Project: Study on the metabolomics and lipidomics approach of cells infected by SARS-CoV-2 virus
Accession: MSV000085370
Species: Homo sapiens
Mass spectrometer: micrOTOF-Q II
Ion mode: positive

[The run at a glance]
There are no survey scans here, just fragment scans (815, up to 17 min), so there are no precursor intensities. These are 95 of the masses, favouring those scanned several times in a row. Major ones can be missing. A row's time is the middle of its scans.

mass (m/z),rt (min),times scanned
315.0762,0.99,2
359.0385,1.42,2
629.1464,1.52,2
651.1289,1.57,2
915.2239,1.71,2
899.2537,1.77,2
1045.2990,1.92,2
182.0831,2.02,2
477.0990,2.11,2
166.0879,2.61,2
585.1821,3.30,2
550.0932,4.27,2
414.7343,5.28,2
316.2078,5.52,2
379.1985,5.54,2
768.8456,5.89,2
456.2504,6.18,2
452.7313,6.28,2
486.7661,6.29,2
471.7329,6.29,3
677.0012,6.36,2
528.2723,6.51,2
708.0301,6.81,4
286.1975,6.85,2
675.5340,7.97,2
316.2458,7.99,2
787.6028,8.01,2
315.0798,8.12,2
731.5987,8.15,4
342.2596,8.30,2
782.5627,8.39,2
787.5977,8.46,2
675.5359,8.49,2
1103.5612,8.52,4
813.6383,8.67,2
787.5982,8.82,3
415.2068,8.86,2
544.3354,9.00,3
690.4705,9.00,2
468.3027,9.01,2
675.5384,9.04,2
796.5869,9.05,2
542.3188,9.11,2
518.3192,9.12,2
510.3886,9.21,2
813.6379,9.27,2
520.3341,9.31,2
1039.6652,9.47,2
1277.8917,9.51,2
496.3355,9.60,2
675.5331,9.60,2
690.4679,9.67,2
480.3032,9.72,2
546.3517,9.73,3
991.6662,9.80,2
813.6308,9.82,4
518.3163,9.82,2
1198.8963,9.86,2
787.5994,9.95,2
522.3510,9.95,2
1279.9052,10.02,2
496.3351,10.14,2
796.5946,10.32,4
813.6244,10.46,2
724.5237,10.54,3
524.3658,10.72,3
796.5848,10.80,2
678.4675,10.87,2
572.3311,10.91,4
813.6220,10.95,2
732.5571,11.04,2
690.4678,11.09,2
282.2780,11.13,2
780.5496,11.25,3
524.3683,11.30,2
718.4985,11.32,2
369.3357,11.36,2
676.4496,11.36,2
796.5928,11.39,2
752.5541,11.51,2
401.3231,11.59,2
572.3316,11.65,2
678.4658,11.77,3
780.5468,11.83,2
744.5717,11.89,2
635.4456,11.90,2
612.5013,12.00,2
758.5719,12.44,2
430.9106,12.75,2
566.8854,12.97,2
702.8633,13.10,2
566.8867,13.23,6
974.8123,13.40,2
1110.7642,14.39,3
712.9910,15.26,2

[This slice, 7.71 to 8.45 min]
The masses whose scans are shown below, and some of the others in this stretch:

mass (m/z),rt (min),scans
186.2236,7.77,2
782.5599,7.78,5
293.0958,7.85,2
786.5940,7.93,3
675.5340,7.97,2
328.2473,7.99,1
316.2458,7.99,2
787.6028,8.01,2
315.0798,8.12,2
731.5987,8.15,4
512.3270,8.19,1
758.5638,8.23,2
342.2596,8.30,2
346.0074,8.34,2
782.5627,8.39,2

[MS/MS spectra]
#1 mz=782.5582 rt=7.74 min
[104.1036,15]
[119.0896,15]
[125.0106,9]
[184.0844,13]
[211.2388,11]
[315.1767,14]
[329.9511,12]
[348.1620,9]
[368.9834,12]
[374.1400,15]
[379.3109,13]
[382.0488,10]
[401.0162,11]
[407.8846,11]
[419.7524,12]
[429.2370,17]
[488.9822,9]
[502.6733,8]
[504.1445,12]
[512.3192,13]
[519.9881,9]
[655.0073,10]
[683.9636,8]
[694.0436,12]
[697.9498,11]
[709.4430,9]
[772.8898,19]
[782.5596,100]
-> Ion formula probably C44H81NO8P+. A better scan would help confirm this.

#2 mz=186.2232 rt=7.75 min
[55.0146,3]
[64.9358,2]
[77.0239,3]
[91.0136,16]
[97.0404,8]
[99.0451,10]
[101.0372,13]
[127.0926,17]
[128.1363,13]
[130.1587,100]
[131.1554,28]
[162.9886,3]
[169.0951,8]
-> Fragments with one fitting formula: 130.1587 C8H20N+. No formula scored well. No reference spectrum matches.

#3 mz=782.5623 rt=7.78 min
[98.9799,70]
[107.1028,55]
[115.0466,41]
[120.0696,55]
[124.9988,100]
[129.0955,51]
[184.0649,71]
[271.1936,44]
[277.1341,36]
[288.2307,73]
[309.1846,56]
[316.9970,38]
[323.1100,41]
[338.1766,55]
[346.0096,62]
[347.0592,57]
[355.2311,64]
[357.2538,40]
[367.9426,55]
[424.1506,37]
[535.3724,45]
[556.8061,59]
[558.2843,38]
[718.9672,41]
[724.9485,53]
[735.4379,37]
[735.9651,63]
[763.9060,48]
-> Probably PC 36:4, C44H80NO8P, as [M+H]+.

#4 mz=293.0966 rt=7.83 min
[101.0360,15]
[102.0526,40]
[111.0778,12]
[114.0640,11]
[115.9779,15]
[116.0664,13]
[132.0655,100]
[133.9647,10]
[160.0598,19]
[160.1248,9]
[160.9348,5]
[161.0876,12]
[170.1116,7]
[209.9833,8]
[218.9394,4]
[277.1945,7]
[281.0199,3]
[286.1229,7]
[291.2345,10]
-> [M+H]+ of C10H16N2O8: EDTA, O=C(O)CN(CCN(CC(=O)O)CC(=O)O)CC(=O)O, or an isomer much like it.

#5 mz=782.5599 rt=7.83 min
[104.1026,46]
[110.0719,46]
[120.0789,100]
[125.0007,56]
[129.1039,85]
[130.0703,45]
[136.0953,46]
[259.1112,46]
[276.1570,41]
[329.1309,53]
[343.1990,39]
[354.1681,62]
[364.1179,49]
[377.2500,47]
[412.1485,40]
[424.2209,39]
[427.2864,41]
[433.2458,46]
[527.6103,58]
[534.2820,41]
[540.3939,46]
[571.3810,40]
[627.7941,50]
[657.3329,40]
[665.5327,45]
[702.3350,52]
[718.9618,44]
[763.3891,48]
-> Ion formula probably C44H81NO8P+. A better scan would help confirm this.

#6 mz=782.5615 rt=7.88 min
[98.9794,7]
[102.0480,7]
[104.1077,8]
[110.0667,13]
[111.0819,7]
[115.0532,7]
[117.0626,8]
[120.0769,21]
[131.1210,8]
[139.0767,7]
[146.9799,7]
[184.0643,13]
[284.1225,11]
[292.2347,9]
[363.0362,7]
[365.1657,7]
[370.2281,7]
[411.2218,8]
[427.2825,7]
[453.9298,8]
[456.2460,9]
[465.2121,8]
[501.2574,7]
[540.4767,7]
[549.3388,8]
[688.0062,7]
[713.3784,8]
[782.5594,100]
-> Ion formula probably C44H81NO8P+. A better scan would help confirm this.

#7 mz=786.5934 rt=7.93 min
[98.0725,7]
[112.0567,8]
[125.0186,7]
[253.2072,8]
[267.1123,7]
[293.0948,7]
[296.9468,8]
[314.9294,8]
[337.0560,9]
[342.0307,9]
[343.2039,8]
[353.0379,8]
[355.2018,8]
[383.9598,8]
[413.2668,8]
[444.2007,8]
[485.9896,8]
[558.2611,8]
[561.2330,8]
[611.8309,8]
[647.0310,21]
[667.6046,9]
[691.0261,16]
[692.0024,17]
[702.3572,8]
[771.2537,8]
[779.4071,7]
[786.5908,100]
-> Ion formula probably C44H85NO8P+. A better scan would help confirm this.

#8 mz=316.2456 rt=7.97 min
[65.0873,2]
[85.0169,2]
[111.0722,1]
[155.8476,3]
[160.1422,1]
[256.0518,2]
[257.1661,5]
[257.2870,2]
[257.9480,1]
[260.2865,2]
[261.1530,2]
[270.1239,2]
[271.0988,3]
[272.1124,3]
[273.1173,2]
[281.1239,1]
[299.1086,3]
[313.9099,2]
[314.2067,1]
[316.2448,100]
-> Ion formula probably C17H34NO4+. A better scan would help confirm this.

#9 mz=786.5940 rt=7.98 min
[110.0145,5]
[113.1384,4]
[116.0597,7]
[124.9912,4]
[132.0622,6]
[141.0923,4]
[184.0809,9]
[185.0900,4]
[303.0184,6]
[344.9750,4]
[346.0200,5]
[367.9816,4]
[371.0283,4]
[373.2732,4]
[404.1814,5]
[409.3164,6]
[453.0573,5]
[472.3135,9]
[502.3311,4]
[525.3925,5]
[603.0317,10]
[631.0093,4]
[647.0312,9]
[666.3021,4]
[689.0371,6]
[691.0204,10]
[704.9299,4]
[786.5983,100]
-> Ion formula probably C44H85NO8P+. A better scan would help confirm this.

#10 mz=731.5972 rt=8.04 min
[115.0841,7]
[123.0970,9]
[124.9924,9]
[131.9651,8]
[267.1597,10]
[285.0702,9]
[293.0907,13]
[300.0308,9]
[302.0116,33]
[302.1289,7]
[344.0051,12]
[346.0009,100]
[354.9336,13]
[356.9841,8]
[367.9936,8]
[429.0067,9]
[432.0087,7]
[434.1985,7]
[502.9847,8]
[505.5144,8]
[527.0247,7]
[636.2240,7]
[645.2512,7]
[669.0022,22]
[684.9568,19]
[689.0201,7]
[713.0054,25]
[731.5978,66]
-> Ion formula probably C41H84N2O6P+. A better scan would help confirm this.

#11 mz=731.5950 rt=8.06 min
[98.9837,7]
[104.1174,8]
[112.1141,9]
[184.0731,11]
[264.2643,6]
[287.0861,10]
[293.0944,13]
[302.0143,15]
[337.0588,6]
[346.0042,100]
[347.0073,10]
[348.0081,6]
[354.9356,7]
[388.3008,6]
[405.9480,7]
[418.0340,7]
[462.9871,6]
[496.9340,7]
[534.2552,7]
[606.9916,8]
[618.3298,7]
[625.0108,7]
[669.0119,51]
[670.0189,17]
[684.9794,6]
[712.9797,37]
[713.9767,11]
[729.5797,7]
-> Ion formula probably C41H84N2O6P+. A better scan would help confirm this.

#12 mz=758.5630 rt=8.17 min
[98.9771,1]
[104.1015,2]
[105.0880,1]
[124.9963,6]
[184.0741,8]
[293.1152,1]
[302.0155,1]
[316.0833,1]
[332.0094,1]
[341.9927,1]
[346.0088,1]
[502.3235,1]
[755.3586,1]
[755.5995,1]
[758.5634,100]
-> Probably PC 34:2, C42H80NO8P, as [M+H]+.

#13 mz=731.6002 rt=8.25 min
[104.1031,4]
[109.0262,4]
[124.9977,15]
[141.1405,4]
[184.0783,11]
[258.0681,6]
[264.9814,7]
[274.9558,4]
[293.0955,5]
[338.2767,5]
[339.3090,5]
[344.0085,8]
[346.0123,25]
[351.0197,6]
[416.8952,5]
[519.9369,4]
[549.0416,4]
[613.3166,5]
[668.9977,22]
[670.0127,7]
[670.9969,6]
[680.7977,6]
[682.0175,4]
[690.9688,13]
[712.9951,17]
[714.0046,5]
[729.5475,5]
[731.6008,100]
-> Ion formula probably C41H84N2O6P+.

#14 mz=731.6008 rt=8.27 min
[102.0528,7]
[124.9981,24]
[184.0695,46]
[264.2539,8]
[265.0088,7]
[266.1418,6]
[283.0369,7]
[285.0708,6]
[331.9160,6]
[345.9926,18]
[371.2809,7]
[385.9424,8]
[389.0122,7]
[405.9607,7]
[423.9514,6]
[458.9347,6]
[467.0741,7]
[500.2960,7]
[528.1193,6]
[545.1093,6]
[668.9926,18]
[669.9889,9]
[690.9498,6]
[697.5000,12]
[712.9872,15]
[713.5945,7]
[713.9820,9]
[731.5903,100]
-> Ion formula probably C41H84N2O6P+.

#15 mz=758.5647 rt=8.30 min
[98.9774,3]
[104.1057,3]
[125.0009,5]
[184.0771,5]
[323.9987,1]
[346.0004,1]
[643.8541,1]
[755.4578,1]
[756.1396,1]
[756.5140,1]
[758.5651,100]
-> Probably PC 34:2, C42H80NO8P, as [M+H]+.

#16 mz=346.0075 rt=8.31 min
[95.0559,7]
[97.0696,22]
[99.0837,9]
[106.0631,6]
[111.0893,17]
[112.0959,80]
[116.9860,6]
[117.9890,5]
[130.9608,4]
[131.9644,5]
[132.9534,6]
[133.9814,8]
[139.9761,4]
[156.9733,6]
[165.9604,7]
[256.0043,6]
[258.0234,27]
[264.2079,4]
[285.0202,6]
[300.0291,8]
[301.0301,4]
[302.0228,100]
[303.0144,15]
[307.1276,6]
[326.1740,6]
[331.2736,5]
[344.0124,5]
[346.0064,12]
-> Ion formula probably C15H9NO7P+. Possibly formed in the source. Some main peaks are unassigned, so the spectrum may be mixed.

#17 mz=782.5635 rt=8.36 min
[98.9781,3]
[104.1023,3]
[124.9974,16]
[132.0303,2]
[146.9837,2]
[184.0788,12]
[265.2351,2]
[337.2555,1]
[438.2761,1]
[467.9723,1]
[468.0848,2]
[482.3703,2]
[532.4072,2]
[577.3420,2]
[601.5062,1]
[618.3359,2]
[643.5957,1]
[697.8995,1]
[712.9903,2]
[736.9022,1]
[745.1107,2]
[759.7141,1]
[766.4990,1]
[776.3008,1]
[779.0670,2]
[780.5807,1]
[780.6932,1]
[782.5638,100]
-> Ion formula probably C44H81NO8P+.

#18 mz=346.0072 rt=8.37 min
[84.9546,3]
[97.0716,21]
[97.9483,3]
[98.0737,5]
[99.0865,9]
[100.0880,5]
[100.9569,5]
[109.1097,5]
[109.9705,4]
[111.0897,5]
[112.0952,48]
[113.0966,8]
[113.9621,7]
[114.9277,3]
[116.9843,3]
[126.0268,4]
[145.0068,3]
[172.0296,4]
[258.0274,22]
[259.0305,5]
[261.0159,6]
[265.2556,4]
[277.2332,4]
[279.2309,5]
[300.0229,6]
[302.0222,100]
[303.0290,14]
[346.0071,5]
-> Ion formula probably C15H9NO7P+. Possibly formed in the source. Some main peaks are unassigned, so the spectrum may be mixed.

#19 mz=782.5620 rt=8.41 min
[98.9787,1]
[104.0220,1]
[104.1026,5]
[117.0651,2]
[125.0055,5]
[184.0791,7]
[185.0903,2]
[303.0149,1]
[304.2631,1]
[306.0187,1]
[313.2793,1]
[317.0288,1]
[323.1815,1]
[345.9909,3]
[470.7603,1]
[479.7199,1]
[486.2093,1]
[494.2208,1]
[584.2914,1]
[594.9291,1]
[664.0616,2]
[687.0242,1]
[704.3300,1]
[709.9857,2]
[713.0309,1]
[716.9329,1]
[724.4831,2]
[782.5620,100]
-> Ion formula probably C44H81NO8P+.

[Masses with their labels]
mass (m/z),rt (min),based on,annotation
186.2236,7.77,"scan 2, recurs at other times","unlabelled (perhaps background, or a peak's tail)"
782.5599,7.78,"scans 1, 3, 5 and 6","likely PC 36:4, C44H80NO8P [M+H]+"
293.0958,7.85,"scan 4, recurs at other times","likely EDTA or an isomer, C10H16N2O8 [M+H]+, usually a lab contaminant (perhaps background, or a peak's tail)"
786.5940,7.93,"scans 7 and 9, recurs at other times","tentatively C44H85NO8P+ (perhaps background, or a peak's tail)"
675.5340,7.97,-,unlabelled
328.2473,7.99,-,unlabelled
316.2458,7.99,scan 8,tentatively C17H34NO4+
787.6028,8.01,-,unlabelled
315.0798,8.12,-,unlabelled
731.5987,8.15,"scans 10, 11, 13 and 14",tentatively C41H84N2O6P+
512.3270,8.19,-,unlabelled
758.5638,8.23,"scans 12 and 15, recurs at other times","likely PC 34:2, C42H80NO8P [M+H]+ (perhaps background, or a peak's tail)"
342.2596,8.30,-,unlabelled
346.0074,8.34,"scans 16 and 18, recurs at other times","tentatively C15H9NO7P+ (the spectrum may be mixed) (perhaps background, or a peak's tail)"
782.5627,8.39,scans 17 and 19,tentatively C44H81NO8P+